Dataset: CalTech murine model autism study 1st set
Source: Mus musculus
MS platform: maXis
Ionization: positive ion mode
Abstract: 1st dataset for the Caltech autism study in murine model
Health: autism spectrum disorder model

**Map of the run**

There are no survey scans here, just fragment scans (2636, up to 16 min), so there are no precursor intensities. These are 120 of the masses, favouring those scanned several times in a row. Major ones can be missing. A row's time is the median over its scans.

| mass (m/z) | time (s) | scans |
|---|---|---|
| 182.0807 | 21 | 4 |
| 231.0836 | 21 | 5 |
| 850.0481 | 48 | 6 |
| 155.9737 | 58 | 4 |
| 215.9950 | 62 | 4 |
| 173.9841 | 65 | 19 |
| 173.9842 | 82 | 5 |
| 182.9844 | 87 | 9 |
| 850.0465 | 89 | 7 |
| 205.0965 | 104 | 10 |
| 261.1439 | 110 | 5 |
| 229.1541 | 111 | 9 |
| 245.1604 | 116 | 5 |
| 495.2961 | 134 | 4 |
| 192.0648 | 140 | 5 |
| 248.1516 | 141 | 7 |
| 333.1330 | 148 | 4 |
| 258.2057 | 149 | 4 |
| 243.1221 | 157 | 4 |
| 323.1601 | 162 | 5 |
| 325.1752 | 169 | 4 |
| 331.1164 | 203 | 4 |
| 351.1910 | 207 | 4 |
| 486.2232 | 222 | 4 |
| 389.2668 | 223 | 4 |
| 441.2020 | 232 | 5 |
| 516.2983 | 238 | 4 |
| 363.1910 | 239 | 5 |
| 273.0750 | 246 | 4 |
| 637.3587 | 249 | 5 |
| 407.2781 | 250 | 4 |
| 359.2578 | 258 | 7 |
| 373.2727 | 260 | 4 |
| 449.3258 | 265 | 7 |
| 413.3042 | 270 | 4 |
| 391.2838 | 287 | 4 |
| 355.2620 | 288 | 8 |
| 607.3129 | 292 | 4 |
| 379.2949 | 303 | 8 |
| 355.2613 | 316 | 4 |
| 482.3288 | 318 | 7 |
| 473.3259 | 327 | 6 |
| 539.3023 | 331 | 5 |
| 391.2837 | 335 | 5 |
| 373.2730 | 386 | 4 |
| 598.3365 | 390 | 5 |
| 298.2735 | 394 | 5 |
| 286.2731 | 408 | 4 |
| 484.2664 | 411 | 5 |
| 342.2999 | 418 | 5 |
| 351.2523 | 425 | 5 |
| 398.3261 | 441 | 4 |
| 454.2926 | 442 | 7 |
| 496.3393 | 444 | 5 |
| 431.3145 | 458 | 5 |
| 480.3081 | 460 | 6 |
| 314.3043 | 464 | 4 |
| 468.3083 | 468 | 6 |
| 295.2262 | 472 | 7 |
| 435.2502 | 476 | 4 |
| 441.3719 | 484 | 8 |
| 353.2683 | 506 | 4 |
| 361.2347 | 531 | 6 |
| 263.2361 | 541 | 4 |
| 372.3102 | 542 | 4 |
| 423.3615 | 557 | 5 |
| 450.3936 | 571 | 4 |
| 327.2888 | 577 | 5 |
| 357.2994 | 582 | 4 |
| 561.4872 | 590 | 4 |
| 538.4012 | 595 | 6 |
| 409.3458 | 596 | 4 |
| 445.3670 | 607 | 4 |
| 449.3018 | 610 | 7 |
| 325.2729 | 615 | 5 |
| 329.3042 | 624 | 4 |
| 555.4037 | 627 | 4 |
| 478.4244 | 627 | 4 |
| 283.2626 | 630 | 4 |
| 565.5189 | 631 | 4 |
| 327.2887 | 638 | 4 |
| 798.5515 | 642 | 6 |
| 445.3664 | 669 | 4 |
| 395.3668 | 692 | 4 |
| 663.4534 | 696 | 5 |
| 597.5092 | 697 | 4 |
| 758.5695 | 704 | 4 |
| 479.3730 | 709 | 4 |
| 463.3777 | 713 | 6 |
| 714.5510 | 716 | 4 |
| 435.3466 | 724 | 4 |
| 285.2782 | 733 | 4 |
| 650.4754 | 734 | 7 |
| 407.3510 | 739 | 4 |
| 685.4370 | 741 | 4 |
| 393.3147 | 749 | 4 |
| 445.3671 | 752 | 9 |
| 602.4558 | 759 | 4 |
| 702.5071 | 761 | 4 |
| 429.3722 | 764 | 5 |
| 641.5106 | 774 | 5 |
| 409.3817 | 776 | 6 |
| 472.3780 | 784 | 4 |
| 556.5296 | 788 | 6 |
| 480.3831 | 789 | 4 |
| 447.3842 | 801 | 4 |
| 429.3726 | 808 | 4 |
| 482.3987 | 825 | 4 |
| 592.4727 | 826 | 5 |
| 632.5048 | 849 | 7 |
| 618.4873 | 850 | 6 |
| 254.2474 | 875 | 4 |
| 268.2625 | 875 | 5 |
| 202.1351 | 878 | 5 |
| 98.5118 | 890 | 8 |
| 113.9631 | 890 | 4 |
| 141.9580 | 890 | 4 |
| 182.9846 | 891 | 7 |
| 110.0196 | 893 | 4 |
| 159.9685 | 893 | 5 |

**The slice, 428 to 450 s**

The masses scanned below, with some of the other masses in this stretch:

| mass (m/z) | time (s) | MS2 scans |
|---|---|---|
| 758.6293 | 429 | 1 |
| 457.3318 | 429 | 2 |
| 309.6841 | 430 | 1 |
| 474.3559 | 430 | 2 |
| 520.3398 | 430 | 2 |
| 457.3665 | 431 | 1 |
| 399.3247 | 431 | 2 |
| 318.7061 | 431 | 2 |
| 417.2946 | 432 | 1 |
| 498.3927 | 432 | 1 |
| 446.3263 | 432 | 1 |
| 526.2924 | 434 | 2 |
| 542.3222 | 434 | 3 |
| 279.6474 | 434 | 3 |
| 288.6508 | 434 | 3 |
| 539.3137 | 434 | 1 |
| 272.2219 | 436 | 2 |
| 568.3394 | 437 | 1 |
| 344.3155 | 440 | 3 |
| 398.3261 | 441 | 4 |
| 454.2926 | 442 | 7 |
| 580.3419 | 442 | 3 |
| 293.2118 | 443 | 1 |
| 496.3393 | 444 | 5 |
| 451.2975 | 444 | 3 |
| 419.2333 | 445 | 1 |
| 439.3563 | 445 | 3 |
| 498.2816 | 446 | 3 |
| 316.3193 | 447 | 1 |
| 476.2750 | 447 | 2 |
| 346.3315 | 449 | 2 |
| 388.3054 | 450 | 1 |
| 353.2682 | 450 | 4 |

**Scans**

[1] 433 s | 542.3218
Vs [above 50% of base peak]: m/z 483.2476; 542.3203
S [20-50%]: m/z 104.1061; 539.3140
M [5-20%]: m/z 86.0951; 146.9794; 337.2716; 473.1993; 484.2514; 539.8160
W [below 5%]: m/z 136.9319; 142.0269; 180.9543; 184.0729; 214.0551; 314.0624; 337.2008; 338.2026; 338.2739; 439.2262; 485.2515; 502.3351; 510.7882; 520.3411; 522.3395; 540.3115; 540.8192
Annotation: Tentatively the lipid LPC 18:2 (C26H50NO7P, [M+Na]+). A better scan would help confirm this. (p = 0.67).
Fragment ions: 104.1061: C5H14NO+ | 483.2476: C23H41NaO7P+ (C3H9N lost) | 542.3203: C26H50NNaO7P+ (precursor)

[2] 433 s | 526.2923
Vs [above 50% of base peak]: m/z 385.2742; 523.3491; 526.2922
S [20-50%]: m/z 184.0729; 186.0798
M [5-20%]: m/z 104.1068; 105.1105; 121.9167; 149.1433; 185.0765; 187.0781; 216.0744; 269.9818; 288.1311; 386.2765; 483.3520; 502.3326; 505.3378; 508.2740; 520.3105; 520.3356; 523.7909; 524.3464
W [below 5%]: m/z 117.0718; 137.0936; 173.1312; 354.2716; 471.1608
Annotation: Best ion formula, uncertain: C27H45NO7P+.

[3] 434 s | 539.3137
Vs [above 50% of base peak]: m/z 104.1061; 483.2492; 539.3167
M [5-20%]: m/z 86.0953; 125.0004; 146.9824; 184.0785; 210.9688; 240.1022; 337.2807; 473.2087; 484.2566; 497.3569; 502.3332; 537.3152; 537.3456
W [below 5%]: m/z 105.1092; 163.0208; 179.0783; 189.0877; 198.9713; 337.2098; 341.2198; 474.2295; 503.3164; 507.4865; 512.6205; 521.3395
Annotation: Neutral losses: C4H8 to 483.2492. Small ions: 104.1061 C5H14NO+. Possible markers: 104.1061 (choline). No confident formula. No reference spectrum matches.

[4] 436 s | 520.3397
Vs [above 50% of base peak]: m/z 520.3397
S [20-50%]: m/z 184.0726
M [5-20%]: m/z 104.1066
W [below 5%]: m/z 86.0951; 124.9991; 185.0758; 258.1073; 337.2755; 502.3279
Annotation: Comes out with scan 1, and the two masses fit one molecule, C26H50NO7P, as [M+Na]+ there and [M+H]+ here. lysophosphatidylcholine; LPC 18:2; C26H50NO7P; [M+H]+.
Fragment ions: 104.1066: C5H14NO+ | 124.9991: C2H6O4P+ | 184.0726: C5H15NO4P+ | 502.3279: C26H49NO6P+ (H2O lost) | 520.3397: C26H51NO7P+ (precursor)

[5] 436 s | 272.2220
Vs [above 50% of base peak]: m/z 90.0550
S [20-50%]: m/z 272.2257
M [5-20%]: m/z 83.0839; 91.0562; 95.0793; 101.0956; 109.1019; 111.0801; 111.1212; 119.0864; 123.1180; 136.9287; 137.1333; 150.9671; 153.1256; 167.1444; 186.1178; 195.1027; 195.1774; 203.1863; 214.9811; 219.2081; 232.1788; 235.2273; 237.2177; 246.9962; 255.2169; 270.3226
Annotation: Ion C15H30NO3+, likely [M+H]+ of C15H29NO3; structure open. (p = 0.81). Likely class: Carboxylic acids and derivatives.
Fragment ions: 90.0550: C3H8NO2+ | 101.0956: C6H13O+ | 111.0801: C7H11O+

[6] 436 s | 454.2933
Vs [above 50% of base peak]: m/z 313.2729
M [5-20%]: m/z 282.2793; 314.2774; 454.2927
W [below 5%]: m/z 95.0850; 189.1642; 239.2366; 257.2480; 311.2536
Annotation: lysophosphatidylethanolamine; LPE 16:0; C21H44NO7P; [M+H]+. The spectrum gives chain length, not branching or attachment site.
Fragment ions: 282.2793: C18H36NO+ | 313.2729: C19H37O3+ | 454.2927: C21H45NO7P+ (precursor)

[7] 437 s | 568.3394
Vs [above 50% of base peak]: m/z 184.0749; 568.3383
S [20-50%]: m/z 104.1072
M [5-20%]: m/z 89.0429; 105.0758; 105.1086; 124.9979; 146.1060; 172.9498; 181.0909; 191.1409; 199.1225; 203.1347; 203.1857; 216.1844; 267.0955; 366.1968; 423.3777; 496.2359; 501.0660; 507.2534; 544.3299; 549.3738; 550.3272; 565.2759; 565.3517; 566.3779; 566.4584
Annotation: Probably LPC 22:6, C30H50NO7P, as [M+H]+. (p = 0.75).
Fragment ions: 104.1072: C5H14NO+ | 184.0749: C12H10NO+ | 550.3272: C30H49NO6P+ (H2O lost) | 568.3383: C30H51NO7P+ (precursor)

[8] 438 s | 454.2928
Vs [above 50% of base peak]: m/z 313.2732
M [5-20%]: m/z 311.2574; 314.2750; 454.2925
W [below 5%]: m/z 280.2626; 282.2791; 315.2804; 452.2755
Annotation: Level 3: LPE 16:0 | C21H44NO7P | [M+H]+.
Fragment ions: 282.2791: C18H36NO+ | 311.2574: C19H35O3+ | 313.2732: C19H37O3+ | 454.2925: C21H45NO7P+ (precursor)

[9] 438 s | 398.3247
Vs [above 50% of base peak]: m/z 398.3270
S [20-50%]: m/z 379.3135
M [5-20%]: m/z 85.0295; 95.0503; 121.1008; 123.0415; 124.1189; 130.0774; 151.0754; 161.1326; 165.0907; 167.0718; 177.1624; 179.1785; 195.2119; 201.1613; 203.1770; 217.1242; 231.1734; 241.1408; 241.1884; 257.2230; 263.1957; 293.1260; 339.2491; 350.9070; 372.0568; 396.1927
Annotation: Best ion formula, uncertain: C23H44NO4+. A better scan would help confirm this.

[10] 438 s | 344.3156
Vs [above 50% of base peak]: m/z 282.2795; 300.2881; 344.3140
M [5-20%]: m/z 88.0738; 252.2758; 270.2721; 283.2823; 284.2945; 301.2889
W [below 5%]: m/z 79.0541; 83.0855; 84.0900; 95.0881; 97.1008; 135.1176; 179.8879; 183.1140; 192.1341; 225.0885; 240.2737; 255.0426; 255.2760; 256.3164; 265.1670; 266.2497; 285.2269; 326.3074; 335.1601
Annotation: The ion is C20H42NO3+. A better scan would help confirm this. (p = 0.97).
Fragment ions: 79.0541: C6H7+ | 83.0855: C6H11+ | 97.1008: C7H13+ | 282.2795: C18H36NO+ (C2H6O2 lost) | 284.2945: C18H38NO+ (C2H4O2 lost) | 300.2881: C18H38NO2+ (C2H4O lost) | 344.3140: C20H42NO3+ (precursor)

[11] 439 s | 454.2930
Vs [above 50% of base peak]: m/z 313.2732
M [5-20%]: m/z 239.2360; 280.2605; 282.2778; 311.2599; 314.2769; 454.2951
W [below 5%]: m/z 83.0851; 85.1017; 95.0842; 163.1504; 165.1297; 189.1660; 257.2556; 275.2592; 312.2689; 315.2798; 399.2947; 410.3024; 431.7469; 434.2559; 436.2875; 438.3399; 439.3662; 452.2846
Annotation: Level 3: LPE 16:0 | C21H44NO7P | [M+H]+.
Fragment ions: 239.2360: C16H31O+ | 282.2778: C18H36NO+ | 313.2732: C19H37O3+ | 454.2951: C21H45NO7P+ (precursor)

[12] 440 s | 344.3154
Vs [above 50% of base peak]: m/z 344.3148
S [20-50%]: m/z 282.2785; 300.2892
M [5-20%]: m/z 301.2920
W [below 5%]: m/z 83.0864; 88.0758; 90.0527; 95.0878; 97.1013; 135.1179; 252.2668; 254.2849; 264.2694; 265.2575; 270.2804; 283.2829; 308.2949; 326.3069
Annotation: The ion is C20H42NO3+. A better scan would help confirm this. (p = 0.97).
Fragment ions: 88.0758: C4H10NO+ | 252.2668: C17H34N+ (C3H8O3 lost) | 282.2785: C18H36NO+ (C2H6O2 lost) | 300.2892: C18H38NO2+ (C2H4O lost) | 344.3148: C20H42NO3+ (precursor)

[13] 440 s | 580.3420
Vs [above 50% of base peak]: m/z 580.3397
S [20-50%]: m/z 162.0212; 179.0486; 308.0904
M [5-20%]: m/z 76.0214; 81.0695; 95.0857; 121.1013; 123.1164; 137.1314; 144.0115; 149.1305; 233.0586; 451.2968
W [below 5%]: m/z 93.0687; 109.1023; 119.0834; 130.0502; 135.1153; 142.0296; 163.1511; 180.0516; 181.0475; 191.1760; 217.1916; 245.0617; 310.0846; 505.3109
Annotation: [M+H]+ of C30H49N3O6S; a weak lead is CC(C)=CCCC(C)=CCCC(C)=CCCC(C)=CCSCC(NC(=O)CCC(N)C(=O)O)C(=O)NCC(=O)O or something close to it. (p = 0.65).
Fragment ions: 76.0214: C2H6NS+ | 81.0695: C6H9+ | 93.0687: C7H9+ | 95.0857: C7H11+ | 121.1013: C9H13+ | 123.1164: C9H15+ | 130.0502: C5H8NO3+ | 137.1314: C10H17+ | 144.0115: C5H6NO2S+ | 162.0212: C5H8NO3S+ | 245.0617: C14H13O2S+ | 451.2968: C25H43N2O3S+ | 580.3397: C30H50N3O6S+ (precursor)

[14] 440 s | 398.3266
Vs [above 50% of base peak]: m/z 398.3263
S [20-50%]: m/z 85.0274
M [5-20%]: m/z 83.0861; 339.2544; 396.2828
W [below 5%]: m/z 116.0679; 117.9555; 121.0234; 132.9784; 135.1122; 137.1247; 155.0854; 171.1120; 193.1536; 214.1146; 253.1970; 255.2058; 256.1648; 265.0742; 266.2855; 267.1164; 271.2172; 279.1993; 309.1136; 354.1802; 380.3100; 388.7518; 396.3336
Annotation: Best ion formula, uncertain: C23H44NO4+.

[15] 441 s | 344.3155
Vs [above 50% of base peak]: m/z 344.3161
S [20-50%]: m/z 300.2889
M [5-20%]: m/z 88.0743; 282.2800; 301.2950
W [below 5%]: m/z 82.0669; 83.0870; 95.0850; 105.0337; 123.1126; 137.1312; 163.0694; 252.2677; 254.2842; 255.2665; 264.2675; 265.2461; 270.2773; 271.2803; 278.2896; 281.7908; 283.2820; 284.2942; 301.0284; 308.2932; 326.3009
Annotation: Ion C20H42NO3+, likely [M+H]+ of C20H41NO3; structure open. (p = 0.72).
Fragment ions: 252.2677: C17H34N+ (C3H8O3 lost) | 254.2842: C17H36N+ (C3H6O3 lost) | 264.2675: C18H34N+ | 270.2773: C17H36NO+ (C3H6O2 lost) | 300.2889: C18H38NO2+ (C2H4O lost) | 344.3161: C20H42NO3+ (precursor)

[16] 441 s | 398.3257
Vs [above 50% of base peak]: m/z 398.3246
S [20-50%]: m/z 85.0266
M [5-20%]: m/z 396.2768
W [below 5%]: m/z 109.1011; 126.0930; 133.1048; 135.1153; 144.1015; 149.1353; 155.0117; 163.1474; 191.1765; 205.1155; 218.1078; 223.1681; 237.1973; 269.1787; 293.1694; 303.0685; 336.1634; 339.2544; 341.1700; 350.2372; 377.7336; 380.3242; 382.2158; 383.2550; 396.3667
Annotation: Best ion formula, uncertain: C23H44NO4+.

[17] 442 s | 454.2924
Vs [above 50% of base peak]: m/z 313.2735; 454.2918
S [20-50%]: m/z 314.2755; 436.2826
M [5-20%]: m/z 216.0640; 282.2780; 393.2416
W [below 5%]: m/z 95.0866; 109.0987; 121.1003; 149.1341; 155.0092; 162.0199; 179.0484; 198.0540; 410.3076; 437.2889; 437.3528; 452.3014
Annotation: LPE 16:0, C21H44NO7P, [M+H]+; lysophosphatidylethanolamine by its class-specific fragments.
Fragment ions: 282.2780: C18H36NO+ | 313.2735: C19H37O3+ | 436.2826: C21H43NO6P+ (H2O lost) | 454.2918: C21H45NO7P+ (precursor)

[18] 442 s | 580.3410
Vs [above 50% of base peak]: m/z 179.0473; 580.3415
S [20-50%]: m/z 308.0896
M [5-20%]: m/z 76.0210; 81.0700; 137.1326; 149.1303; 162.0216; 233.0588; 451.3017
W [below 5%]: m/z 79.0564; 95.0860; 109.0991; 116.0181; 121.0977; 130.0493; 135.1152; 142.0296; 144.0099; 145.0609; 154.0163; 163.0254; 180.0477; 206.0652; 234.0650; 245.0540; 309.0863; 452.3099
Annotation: [M+H]+ of C30H49N3O6S; a weak lead is CC(C)=CCCC(C)=CCCC(C)=CCCC(C)=CCSCC(NC(=O)CCC(N)C(=O)O)C(=O)NCC(=O)O or something close to it. (p = 0.63).
Fragment ions: 76.0210: C2H6NS+ | 81.0700: C6H9+ | 95.0860: C7H11+ | 121.0977: C4H13N2O2+ | 130.0493: C5H8NO3+ | 137.1326: C10H17+ | 162.0216: C5H8NO3S+ | 206.0652: C7H12NO6+ | 245.0540: C12H9N2O4+ | 309.0863: C17H13N2O4+ | 580.3415: C30H50N3O6S+ (precursor)

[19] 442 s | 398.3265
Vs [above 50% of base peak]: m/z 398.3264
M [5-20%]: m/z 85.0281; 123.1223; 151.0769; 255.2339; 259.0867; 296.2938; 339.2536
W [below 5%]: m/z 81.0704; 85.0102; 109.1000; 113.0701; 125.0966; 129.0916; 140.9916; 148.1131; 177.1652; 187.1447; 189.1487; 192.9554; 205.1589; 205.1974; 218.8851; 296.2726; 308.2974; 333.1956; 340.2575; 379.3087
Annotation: Best ion formula, uncertain: C23H44NO4+. A better scan would help confirm this.

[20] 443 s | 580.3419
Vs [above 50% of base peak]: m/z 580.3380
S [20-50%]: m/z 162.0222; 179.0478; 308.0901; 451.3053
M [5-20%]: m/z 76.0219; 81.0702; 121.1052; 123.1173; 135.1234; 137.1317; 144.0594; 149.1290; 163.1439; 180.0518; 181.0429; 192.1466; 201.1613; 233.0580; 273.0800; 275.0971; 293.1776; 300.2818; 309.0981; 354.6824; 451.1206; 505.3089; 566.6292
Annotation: [M+H]+ of C30H49N3O6S; a weak lead is CC(C)=CCCC(C)=CCCC(C)=CCCC(C)=CCSCC(NC(=O)CCC(N)C(=O)O)C(=O)NCC(=O)O or something close to it. A better scan would help confirm this. (p = 0.59).
Fragment ions: 76.0219: C2H6NS+ | 81.0702: C6H9+ | 123.1173: C9H15+ | 137.1317: C10H17+ | 144.0594: C5H10N3S+ | 149.1290: C6H17N2O2+ | 162.0222: C5H8NO3S+ | 163.1439: C7H19N2O2+ | 181.0429: C8H9N2OS+ | 273.0800: C15H15NO2S+• | 275.0971: C15H17NO2S+• | 293.1776: C14H29O4S+ | 505.3089: C28H45N2O4S+ (C2H5NO2 lost) | 580.3380: C30H50N3O6S+ (precursor)

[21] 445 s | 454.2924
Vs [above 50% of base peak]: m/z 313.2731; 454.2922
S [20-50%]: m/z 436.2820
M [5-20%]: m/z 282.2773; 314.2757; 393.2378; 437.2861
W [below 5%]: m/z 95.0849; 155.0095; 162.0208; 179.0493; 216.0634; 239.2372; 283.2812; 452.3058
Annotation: lysophosphatidylethanolamine; LPE 16:0; C21H44NO7P; [M+H]+.
Fragment ions: 216.0634: C5H15NO6P+ | 282.2773: C18H36NO+ | 313.2731: C19H37O3+ | 393.2378: C19H38O6P+ (C2H7NO lost) | 436.2820: C21H43NO6P+ (H2O lost) | 454.2922: C21H45NO7P+ (precursor)

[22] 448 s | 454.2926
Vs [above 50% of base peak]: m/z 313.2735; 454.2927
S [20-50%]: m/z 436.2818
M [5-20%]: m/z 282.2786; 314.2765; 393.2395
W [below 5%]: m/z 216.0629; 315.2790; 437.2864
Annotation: LPE 16:0, C21H44NO7P, [M+H]+; lysophosphatidylethanolamine by its class-specific fragments.
Fragment ions: 216.0629: C5H15NO6P+ | 282.2786: C18H36NO+ | 313.2735: C19H37O3+ | 393.2395: C19H38O6P+ (C2H7NO lost) | 436.2818: C21H43NO6P+ (H2O lost) | 454.2927: C21H45NO7P+ (precursor)

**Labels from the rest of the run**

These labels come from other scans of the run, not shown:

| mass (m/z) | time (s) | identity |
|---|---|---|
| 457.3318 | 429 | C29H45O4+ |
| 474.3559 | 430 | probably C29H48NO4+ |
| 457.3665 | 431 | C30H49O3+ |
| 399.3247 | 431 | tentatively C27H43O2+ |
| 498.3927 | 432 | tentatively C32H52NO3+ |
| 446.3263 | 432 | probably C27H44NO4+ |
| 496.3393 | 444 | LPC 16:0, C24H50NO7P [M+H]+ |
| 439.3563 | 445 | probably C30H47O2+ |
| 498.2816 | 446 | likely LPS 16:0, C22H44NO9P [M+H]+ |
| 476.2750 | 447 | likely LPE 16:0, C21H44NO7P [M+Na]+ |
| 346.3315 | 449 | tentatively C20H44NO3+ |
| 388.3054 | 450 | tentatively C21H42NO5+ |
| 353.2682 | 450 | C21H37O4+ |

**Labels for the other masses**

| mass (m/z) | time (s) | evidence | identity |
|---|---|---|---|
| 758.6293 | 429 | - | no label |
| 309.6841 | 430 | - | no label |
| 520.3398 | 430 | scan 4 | LPC 18:2, C26H50NO7P [M+H]+ |
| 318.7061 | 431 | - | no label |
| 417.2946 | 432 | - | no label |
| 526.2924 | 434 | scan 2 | tentatively C27H45NO7P+ |
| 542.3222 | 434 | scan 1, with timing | probably [M+Na]+ of the molecule that gives 520.3398 (LPC 18:2) |
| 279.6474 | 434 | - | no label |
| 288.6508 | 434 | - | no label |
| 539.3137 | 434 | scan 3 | no label |
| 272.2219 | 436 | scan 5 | probably C15H29NO3 [M+H]+ |
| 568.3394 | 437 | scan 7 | likely LPC 22:6, C30H50NO7P [M+H]+ |
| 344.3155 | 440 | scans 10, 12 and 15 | probably C20H41NO3 [M+H]+ |
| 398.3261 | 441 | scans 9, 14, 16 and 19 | tentatively C23H44NO4+ |
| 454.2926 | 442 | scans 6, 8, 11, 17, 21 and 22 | LPE 16:0, C21H44NO7P [M+H]+ |
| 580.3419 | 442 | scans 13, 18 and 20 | tentatively CC(C)=CCCC(C)=CCCC(C)=CCCC(C)=CCSCC(NC(=O)CCC(N)C(=O)O)C(=O)NCC(=O)O or an isomer, C30H49N3O6S [M+H]+ |
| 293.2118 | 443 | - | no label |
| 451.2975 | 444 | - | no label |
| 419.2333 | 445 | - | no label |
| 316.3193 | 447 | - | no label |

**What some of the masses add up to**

- At 430 s, 2 masses probably come from one molecule, LPC 18:2 (C26H50NO7P): 520.3398 [M+H]+ and 542.3222 [M+Na]+.